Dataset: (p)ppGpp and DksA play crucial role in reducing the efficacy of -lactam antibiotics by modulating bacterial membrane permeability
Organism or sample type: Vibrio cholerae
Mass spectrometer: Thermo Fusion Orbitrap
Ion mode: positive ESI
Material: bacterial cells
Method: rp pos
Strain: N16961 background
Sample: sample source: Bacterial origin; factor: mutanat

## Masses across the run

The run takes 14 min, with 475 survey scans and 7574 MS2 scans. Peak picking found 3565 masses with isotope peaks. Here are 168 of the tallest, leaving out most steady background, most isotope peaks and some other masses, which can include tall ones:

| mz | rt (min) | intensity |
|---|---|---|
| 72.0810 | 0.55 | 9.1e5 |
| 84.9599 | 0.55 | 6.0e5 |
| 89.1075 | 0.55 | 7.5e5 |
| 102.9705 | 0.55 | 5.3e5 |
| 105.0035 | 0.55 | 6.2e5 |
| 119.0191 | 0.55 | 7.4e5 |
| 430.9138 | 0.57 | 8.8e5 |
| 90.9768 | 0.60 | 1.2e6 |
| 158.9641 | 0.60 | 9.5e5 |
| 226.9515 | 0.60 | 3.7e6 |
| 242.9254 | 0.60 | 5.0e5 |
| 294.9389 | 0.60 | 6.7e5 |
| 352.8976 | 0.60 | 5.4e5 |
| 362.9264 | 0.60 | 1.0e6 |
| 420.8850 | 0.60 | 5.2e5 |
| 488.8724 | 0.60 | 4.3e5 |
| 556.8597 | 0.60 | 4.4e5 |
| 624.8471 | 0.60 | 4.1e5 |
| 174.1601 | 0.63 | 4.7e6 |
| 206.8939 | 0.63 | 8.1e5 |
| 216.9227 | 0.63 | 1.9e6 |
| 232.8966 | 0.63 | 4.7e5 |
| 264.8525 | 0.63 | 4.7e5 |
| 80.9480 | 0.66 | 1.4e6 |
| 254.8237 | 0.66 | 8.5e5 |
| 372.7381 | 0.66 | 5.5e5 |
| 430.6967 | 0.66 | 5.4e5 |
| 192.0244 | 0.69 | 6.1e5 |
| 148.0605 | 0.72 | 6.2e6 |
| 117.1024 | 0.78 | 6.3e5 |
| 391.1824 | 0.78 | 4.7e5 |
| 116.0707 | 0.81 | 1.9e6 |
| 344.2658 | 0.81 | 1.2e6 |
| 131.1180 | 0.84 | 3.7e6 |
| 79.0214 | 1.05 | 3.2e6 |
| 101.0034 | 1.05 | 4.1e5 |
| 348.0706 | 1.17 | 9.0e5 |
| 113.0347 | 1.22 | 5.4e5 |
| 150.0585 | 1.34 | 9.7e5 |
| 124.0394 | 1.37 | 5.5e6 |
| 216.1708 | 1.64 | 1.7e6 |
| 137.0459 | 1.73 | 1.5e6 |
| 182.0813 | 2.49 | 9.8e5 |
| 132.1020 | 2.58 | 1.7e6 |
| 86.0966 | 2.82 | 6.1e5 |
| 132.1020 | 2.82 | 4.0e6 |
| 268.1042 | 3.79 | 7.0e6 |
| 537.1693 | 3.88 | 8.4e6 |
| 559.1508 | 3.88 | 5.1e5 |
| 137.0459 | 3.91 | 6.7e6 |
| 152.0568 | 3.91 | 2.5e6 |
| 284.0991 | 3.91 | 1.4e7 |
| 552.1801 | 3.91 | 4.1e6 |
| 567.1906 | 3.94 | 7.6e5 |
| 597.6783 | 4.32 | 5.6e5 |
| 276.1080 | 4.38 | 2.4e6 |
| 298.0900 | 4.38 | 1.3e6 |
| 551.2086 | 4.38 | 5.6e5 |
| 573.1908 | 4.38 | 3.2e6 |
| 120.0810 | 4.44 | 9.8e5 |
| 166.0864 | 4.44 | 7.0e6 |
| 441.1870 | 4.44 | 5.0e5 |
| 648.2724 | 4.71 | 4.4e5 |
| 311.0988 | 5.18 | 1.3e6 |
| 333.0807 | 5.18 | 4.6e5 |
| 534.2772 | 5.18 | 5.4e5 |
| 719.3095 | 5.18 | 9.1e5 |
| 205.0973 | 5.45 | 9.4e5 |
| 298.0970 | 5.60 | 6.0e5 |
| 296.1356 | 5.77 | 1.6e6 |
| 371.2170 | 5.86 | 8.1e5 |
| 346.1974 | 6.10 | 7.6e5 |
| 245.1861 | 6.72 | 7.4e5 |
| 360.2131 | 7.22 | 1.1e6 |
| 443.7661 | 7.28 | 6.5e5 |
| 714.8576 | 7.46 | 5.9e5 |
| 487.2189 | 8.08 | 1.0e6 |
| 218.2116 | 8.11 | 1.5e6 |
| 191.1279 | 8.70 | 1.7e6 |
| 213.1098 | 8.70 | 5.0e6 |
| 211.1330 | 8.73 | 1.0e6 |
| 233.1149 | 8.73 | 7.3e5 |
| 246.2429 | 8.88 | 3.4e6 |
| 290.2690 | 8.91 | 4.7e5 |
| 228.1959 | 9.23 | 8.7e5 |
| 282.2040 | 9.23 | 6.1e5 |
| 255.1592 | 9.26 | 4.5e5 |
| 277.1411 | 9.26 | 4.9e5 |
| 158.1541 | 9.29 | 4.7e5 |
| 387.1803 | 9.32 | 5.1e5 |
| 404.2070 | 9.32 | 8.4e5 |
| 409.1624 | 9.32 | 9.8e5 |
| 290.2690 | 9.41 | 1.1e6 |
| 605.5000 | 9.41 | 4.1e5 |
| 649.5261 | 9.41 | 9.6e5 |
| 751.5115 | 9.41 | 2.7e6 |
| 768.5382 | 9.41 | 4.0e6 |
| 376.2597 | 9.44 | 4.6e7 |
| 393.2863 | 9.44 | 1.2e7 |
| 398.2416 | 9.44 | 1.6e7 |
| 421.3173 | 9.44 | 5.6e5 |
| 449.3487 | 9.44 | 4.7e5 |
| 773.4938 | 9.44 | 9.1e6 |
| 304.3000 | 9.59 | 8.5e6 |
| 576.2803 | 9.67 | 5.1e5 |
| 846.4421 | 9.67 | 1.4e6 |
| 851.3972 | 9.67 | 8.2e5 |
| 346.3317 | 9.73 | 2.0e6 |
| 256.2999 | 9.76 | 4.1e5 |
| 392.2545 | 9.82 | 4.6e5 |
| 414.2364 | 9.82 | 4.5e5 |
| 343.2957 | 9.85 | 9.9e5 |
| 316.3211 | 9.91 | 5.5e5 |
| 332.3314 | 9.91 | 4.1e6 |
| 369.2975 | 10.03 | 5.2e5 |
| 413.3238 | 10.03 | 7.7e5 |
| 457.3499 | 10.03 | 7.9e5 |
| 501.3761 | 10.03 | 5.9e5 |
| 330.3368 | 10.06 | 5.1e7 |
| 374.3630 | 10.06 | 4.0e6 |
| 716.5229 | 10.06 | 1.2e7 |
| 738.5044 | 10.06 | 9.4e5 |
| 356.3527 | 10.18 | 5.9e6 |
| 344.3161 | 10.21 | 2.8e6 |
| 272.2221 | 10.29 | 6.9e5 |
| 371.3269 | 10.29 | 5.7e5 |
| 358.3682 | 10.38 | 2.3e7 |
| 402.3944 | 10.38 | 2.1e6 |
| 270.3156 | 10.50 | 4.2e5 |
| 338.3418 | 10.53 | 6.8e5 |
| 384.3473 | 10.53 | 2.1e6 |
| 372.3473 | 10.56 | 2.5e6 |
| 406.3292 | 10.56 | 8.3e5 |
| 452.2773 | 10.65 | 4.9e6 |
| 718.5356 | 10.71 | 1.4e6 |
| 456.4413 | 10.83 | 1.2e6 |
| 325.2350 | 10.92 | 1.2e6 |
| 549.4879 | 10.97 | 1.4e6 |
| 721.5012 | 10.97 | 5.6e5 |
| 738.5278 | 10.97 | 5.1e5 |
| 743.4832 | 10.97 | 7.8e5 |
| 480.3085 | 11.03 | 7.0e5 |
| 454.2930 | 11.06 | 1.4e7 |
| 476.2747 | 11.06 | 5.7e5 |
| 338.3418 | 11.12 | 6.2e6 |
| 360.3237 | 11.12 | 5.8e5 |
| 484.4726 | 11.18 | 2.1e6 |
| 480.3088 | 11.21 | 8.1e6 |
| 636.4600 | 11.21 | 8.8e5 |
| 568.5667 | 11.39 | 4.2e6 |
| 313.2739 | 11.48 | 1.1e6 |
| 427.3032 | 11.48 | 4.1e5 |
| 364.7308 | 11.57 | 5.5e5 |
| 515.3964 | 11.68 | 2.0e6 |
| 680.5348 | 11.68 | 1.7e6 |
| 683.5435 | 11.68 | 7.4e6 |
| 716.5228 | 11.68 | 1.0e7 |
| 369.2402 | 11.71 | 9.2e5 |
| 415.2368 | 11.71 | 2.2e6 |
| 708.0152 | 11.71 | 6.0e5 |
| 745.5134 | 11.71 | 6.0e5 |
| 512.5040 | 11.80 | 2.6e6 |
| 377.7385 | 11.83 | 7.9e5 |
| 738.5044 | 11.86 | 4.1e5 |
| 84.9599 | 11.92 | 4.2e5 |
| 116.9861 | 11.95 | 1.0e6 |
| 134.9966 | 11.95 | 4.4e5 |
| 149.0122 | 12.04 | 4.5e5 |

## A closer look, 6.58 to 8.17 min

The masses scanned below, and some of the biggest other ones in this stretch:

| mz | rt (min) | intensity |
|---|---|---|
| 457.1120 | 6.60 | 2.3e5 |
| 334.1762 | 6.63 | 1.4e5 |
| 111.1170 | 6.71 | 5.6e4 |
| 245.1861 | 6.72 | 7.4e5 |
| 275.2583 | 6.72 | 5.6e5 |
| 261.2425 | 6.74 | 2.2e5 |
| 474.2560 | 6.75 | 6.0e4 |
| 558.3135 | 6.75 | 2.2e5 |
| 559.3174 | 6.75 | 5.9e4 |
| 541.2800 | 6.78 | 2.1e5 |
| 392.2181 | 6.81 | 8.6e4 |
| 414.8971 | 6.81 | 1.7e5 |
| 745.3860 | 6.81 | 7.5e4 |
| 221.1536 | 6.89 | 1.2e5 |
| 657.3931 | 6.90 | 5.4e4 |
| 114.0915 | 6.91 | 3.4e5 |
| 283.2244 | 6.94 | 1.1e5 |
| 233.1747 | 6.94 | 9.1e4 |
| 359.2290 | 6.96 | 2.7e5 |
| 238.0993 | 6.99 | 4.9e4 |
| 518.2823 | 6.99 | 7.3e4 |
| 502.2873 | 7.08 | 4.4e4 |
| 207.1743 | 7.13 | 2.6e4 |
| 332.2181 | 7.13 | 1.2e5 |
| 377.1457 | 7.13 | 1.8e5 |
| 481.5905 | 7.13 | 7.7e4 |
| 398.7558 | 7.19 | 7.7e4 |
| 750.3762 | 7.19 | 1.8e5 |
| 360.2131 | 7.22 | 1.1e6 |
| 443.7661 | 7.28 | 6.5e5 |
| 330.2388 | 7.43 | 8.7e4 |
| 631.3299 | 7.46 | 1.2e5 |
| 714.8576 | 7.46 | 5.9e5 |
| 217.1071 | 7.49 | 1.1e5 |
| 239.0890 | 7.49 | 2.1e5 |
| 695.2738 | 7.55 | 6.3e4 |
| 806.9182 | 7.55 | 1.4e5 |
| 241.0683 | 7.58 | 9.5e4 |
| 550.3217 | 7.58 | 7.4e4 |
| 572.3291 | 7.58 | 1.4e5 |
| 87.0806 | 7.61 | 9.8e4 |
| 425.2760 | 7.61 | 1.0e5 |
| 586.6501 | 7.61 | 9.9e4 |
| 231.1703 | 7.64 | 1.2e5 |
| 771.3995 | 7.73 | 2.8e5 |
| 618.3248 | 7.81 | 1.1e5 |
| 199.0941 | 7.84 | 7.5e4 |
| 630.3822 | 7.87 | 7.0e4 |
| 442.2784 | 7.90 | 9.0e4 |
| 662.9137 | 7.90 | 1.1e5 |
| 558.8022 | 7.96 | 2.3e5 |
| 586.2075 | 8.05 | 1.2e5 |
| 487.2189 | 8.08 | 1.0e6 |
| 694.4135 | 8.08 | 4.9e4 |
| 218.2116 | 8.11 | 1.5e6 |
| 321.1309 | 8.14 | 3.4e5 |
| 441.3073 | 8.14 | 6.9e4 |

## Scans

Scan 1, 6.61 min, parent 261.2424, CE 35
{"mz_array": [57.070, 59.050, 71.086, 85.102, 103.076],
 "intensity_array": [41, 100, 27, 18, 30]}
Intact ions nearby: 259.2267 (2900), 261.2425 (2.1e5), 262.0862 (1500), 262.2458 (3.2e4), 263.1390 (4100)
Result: Likely formula C15H32O3 ([M+H]+, ion C15H33O3+). Estimated probability 0.97. Likely class: Organooxygen compounds.
Annotated peaks: m/z 57.070 C4H9+; m/z 59.050 C3H7O+; m/z 71.086 C5H11+; m/z 85.102 C6H13+; m/z 103.076 C5H11O2+
Chance of each structure for C15H32O3 [M+H]+: 1-[2-(2-methoxyethoxy)ethoxy]decane, CCCCCCCCCCOCCOCCOC, p=45%; not listed, p=55%

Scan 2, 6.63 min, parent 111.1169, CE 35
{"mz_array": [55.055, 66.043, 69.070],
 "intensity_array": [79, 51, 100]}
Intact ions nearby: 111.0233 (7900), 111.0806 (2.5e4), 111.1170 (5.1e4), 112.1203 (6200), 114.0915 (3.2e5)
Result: The ion is C8H15+. Estimated probability 1.00.
Annotated peaks: m/z 55.055 C4H7+ (C4H8 lost); m/z 69.070 C5H9+ (C3H6 lost)

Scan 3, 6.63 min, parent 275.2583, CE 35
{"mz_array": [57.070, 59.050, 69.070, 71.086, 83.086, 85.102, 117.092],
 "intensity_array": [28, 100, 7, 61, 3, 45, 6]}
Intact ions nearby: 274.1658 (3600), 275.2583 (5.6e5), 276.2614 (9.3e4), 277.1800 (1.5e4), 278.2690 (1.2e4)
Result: Likely formula C16H34O3 ([M+H]+, ion C16H35O3+). Estimated probability 0.99.
Annotated peaks: m/z 57.070 C4H9+; m/z 59.050 C3H7O+; m/z 69.070 C5H9+; m/z 71.086 C5H11+; m/z 85.102 C6H13+; m/z 117.092 C6H13O2+
Chance of each structure for C16H34O3 [M+H]+: 1-(1-decoxypropan-2-yloxy)propan-2-ol, CCCCCCCCCCOCC(C)OCC(C)O, p=11%; CC(C)CCCC(C)CCOCC(C)OCC(C)O (in silico), p=8%; not listed, p=81%

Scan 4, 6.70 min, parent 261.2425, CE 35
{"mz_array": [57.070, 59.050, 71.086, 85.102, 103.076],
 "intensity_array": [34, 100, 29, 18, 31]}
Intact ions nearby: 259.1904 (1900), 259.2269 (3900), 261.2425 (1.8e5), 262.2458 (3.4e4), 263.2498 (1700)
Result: Likely formula C15H32O3 ([M+H]+, ion C15H33O3+). Estimated probability 0.97. Likely class: Organooxygen compounds.
Annotated peaks: m/z 57.070 C4H9+; m/z 59.050 C3H7O+; m/z 71.086 C5H11+; m/z 85.102 C6H13+; m/z 103.076 C5H11O2+
Chance of each structure for C15H32O3 [M+H]+: 1-[2-(2-methoxyethoxy)ethoxy]decane, CCCCCCCCCCOCCOCCOC, p=45%; not listed, p=55%

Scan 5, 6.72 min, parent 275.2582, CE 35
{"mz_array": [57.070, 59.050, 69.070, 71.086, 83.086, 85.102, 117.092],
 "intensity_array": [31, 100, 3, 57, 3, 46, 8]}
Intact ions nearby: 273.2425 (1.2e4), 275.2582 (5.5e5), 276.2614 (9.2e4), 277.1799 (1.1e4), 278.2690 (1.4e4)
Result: Likely formula C16H34O3 ([M+H]+, ion C16H35O3+). Estimated probability 0.99.
Annotated peaks: m/z 57.070 C4H9+; m/z 59.050 C3H7O+; m/z 71.086 C5H11+; m/z 85.102 C6H13+; m/z 117.092 C6H13O2+
Chance of each structure for C16H34O3 [M+H]+: 1-(1-decoxypropan-2-yloxy)propan-2-ol, CCCCCCCCCCOCC(C)OCC(C)O, p=11%; CC(C)CCCC(C)CCOCC(C)OCC(C)O (in silico), p=8%; not listed, p=81%

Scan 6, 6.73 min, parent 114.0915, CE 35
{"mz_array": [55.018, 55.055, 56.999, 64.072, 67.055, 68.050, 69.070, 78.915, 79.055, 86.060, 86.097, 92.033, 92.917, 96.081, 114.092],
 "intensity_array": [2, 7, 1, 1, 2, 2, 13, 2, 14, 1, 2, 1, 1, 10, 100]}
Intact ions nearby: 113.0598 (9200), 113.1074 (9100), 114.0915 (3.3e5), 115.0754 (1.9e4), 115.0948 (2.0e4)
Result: The ion is C6H12NO+. Estimated probability 1.00.
Annotated peaks: m/z 55.018 C3H3O+ (C3H9N lost); m/z 55.055 C4H7+ (C2H5NO lost); m/z 67.055 C5H7+ (CH5NO lost); m/z 68.050 C4H6N+ (C2H6O lost); m/z 69.070 C5H9+ (CH3NO lost); m/z 79.055 C6H7+ (H2O + NH3 lost); m/z 86.060 C4H8NO+ (C2H4 lost); m/z 86.097 C5H12N+ (CO lost); m/z 96.081 C6H10N+ (H2O lost); m/z 114.092 precursor

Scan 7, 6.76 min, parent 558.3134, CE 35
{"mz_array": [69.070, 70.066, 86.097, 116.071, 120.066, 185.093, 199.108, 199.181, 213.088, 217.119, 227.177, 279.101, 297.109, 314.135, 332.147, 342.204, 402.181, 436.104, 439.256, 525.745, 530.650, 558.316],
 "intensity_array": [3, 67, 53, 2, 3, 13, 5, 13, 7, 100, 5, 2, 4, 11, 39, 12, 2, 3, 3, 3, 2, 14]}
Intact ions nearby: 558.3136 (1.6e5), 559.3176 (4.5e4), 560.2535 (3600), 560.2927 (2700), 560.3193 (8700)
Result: Likely formula C25H43N5O9 ([M+H]+, ion C25H44N5O9+). Estimated probability 0.99. Likely class: Polypeptides.
Annotated peaks: m/z 70.066 C4H8N+; m/z 86.097 C5H12N+; m/z 185.093 C8H13N2O3+; m/z 199.108 C9H15N2O3+; m/z 199.181 C11H23N2O+; m/z 213.088 C9H13N2O4+; m/z 217.119 C9H17N2O4+; m/z 227.177 C12H23N2O2+; m/z 314.135 C13H20N3O6+; m/z 332.147 C13H22N3O7+; m/z 342.204 C16H28N3O5+; m/z 558.316 precursor

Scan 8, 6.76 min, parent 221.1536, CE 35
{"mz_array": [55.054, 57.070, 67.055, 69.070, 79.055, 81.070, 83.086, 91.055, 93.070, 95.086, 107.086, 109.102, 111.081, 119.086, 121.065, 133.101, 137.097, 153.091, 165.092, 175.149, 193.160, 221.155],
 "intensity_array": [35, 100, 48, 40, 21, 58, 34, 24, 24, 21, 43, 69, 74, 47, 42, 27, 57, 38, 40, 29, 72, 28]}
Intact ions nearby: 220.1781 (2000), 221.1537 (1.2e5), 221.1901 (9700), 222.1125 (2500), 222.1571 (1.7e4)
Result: The ion is C14H21O2+. Estimated probability 1.00.
Annotated peaks: m/z 55.054 C4H7+; m/z 57.070 C4H9+; m/z 67.055 C5H7+; m/z 69.070 C5H9+; m/z 79.055 C6H7+; m/z 81.070 C6H9+; m/z 83.086 C6H11+; m/z 91.055 C7H7+; m/z 93.070 C7H9+; m/z 95.086 C7H11+; m/z 107.086 C8H11+; m/z 109.102 C8H13+; m/z 111.081 C7H11O+; m/z 119.086 C9H11+; m/z 121.065 C8H9O+; m/z 133.101 C10H13+ (C4H8O2 lost); m/z 137.097 C9H13O+ (C5H8O lost); m/z 153.091 C9H13O2+ (C5H8 lost); m/z 165.092 C10H13O2+ (C4H8 lost); m/z 175.149 C13H19+ (CH2O2 lost); m/z 193.160 C13H21O+ (CO lost); m/z 221.155 precursor

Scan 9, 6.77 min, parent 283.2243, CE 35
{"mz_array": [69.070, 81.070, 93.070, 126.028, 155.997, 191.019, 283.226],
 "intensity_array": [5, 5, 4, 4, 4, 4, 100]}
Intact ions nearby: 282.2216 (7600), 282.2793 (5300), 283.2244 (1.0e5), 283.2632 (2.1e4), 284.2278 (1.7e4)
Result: Likely formula C15H32O3 ([M+Na]+, ion C15H32NaO3+). Estimated probability 0.90. Likely class: Organooxygen compounds. This ion alone may not settle the call.
Annotated peaks: m/z 69.070 C5H9+; m/z 81.070 C6H9+; m/z 93.070 C7H9+; m/z 283.226 precursor

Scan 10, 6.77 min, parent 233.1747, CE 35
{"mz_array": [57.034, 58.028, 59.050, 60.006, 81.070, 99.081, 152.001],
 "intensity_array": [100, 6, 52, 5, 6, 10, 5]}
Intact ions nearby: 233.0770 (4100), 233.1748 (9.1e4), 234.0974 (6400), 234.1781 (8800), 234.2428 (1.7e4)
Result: The ion is C12H25O4+. Estimated probability 0.98.
Annotated peaks: m/z 57.034 C3H5O+; m/z 59.050 C3H7O+; m/z 81.070 C6H9+; m/z 99.081 C6H11O+
Chance of each structure: C=CCOCC(C)OCC(C)OCC(C)O as [M+H]+, p=5%; Tetrapropylene glycol, CC(O)COC(C)COC(C)COC(C)CO as [M+H-H2O]+, p=5%; not listed, p=90%

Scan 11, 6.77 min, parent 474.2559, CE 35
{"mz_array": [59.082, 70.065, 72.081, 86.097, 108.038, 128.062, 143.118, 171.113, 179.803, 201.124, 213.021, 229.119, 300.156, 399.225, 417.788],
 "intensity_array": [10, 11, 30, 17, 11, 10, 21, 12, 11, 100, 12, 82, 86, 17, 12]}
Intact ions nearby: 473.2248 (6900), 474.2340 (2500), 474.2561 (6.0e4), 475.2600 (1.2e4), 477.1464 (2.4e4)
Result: Best ion formula, uncertain: C20H36N5O8+. Estimated probability 0.68.
Annotated peaks: m/z 70.065 C4H8N+; m/z 72.081 C4H10N+; m/z 86.097 C5H12N+; m/z 128.062 C10H8+•; m/z 143.118 C7H15N2O+; m/z 171.113 C8H15N2O2+; m/z 201.124 C9H17N2O3+; m/z 229.119 C10H17N2O4+; m/z 300.156 C13H22N3O5+; m/z 399.225 C18H31N4O6+ (C2H5NO2 lost)

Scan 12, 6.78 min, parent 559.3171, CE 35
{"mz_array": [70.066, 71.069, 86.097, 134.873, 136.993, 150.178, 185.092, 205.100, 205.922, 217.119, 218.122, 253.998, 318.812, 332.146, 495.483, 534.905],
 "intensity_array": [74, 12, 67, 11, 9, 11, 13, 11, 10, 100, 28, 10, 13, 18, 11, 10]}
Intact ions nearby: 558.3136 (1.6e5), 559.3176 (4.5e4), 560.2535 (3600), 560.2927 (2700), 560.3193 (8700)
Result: Likely formula C25H43N5O9 ([M+H]+, ion C25H44N5O9+). Estimated probability 0.92. Likely class: Polypeptides. What was isolated is the M+1 isotope of that ion.

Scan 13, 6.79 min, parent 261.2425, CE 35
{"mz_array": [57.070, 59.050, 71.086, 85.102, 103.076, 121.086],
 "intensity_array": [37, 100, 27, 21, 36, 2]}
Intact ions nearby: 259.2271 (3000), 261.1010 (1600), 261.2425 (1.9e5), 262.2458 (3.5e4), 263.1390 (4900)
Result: Likely formula C15H32O3 ([M+H]+, ion C15H33O3+). Estimated probability 0.97. Likely class: Organooxygen compounds.
Annotated peaks: m/z 57.070 C4H9+; m/z 59.050 C3H7O+; m/z 71.086 C5H11+; m/z 85.102 C6H13+; m/z 103.076 C5H11O2+
Chance of each structure for C15H32O3 [M+H]+: 1-[2-(2-methoxyethoxy)ethoxy]decane, CCCCCCCCCCOCCOCCOC, p=45%; not listed, p=55%

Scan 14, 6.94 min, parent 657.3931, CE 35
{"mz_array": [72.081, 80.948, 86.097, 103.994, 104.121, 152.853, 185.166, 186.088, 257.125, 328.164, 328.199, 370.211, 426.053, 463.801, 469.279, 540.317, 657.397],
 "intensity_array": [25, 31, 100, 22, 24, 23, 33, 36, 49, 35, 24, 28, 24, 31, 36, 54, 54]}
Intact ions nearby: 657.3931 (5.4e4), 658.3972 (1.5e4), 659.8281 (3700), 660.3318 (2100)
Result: Small ions: 86.097 C5H12N+, 72.081 C4H10N+. No formula scored well. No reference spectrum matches.

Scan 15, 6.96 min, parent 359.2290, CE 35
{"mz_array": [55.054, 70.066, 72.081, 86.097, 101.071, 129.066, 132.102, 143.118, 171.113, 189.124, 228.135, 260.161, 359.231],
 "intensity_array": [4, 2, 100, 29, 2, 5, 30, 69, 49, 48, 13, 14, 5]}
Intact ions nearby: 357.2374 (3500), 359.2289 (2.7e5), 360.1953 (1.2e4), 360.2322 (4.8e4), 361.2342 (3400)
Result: Likely formula C16H30N4O5 ([M+H]+, ion C16H31N4O5+). Estimated probability 1.00. Likely class: Polypeptides.
Annotated peaks: m/z 72.081 C4H10N+; m/z 86.097 C5H12N+; m/z 129.066 C5H9N2O2+; m/z 132.102 C6H14NO2+; m/z 143.118 C7H15N2O+; m/z 171.113 C8H15N2O2+; m/z 189.124 C8H17N2O3+; m/z 228.135 C10H18N3O3+; m/z 260.161 C11H22N3O4+ (C5H9NO lost); m/z 359.231 precursor

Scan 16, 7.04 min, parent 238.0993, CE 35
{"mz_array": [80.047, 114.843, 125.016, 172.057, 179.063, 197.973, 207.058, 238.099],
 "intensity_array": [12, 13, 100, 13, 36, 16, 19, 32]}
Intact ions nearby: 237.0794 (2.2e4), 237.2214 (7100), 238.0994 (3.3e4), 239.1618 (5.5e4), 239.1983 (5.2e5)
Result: The ion is C13H17ClNO+. Estimated probability 1.00. Likely class: Benzene and substituted derivatives.
Annotated peaks: m/z 125.016 C7H6Cl+; m/z 179.063 C11H12Cl+ (C2H5NO lost); m/z 207.058 C12H12ClO+ (CH5N lost); m/z 238.099 precursor

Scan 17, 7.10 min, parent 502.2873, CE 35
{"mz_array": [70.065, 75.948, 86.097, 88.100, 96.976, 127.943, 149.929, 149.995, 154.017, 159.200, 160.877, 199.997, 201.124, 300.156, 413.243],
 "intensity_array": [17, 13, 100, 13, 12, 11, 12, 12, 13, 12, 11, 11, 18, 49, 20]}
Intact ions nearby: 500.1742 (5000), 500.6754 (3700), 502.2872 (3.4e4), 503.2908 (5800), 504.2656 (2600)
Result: Small ions: 86.097 C5H12N+, 70.065 C4H8N+. No formula scored well. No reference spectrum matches.

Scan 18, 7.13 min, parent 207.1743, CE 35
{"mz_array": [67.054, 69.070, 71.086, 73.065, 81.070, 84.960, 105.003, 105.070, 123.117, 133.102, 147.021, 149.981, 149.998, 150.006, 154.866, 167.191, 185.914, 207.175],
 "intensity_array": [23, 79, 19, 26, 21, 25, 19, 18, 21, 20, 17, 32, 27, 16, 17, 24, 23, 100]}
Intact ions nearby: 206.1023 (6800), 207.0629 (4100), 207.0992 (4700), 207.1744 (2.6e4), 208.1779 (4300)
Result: Best ion formula, uncertain: C14H23O+. Estimated probability 0.74.
Annotated peaks: m/z 67.054 C5H7+; m/z 69.070 C5H9+; m/z 71.086 C5H11+; m/z 73.065 C4H9O+; m/z 81.070 C6H9+; m/z 105.070 C8H9+; m/z 123.117 C9H15+ (C5H8O lost); m/z 133.102 C10H13+ (C4H10O lost); m/z 207.175 precursor

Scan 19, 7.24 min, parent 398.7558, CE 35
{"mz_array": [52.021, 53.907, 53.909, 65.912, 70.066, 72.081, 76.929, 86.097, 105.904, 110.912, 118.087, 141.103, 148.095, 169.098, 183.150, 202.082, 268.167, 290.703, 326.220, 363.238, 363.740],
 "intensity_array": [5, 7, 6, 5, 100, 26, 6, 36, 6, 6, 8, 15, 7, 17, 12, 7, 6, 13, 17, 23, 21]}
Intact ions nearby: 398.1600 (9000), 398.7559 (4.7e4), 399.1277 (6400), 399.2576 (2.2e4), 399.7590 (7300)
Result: Likely multiply charged ion. This ion alone may not settle the call. Estimated probability 0.90.

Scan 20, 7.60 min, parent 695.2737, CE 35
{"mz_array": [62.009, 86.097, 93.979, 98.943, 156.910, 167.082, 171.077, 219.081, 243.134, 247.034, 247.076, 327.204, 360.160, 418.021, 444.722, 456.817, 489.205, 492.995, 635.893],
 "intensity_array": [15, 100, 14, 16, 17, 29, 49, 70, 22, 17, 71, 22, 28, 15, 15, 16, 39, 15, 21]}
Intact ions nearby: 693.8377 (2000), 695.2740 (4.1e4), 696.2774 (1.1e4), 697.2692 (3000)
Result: Small ions: 171.077 C7H11N2O3+, 167.082 C8H11N2O2+, 86.097 C5H12N+. Ranked ion formulas (unconfirmed): C27H47N6O11S2+ 0.09. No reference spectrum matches.

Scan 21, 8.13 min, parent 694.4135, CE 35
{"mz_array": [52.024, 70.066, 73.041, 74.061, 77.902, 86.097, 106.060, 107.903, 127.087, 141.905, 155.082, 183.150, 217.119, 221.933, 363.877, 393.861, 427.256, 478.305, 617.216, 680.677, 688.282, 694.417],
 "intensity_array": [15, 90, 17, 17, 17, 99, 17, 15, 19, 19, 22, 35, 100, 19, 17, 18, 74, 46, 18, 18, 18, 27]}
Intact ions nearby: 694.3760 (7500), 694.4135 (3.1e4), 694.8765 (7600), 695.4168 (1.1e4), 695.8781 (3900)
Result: Small ions: 155.082 C7H11N2O2+, 127.087 C6H11N2O+, 86.097 C5H12N+, 74.061 C3H8NO+, 70.066 C4H8N+. No formula scored well. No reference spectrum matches.

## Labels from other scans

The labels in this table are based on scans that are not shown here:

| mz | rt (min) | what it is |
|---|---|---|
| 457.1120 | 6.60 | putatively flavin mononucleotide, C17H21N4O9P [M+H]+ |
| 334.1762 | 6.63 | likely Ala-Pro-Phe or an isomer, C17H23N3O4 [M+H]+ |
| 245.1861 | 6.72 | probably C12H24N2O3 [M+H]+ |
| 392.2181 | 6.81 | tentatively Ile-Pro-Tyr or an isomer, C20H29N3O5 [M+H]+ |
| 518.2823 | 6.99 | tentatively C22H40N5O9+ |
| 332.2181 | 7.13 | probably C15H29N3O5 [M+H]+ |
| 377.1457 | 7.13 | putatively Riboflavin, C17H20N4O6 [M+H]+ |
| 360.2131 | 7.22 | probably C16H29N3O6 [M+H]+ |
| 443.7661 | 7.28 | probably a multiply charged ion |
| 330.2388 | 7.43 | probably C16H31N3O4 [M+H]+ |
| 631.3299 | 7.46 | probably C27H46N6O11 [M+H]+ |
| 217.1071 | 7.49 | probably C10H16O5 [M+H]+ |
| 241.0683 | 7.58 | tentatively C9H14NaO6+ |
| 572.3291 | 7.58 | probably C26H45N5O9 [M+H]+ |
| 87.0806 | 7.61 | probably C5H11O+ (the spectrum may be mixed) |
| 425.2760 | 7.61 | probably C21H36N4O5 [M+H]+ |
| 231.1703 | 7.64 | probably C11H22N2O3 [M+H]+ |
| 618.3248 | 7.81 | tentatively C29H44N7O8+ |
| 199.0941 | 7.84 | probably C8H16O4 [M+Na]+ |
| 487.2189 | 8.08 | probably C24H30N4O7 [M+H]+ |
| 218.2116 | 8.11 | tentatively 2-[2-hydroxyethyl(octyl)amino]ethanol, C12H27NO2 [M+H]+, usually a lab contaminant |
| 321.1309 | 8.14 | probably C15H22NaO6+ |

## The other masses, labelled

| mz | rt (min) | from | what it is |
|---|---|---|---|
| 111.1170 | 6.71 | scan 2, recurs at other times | C8H15+ (perhaps background, or a peak's tail) |
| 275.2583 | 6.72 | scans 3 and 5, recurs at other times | probably C16H34O3 [M+H]+ (perhaps background, or a peak's tail) |
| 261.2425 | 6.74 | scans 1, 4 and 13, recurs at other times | probably C15H32O3 [M+H]+ (perhaps background, or a peak's tail) |
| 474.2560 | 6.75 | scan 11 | tentatively C20H36N5O8+ |
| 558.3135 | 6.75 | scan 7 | probably C25H43N5O9 [M+H]+ |
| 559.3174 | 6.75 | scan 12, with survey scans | probably an isotope peak of 558.3135 |
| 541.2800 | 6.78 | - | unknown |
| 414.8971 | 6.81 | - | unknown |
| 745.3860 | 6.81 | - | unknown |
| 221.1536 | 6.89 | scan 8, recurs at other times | C14H21O2+ (perhaps background, or a peak's tail) |
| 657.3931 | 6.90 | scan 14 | unknown |
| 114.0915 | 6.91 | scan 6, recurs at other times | C6H12NO+ (perhaps background, or a peak's tail) |
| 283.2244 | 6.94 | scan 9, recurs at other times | probably C15H32O3 [M+Na]+ (perhaps background, or a peak's tail) |
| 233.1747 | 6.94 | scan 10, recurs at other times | C12H25O4+ (perhaps background, or a peak's tail) |
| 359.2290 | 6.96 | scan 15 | probably C16H30N4O5 [M+H]+ |
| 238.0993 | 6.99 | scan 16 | C13H17ClNO+ |
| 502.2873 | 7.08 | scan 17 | unknown |
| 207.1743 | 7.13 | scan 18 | tentatively C14H23O+ |
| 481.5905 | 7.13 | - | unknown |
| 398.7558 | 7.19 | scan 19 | probably a multiply charged ion |
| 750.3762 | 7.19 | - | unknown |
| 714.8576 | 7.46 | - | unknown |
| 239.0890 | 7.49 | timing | probably [M+Na]+ of the molecule that gives 217.1071 (C10H16O5) |
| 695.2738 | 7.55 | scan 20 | unknown |
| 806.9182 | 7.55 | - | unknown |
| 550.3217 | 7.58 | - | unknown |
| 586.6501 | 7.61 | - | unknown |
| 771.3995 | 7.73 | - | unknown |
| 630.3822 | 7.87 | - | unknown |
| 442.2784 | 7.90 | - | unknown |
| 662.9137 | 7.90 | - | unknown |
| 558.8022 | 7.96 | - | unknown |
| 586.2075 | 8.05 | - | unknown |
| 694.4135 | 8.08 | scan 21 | unknown |
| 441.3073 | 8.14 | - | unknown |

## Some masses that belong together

- At 7.49 min, 2 masses probably come from one molecule, C10H16O5: 217.1071 [M+H]+ and 239.0890 [M+Na]+.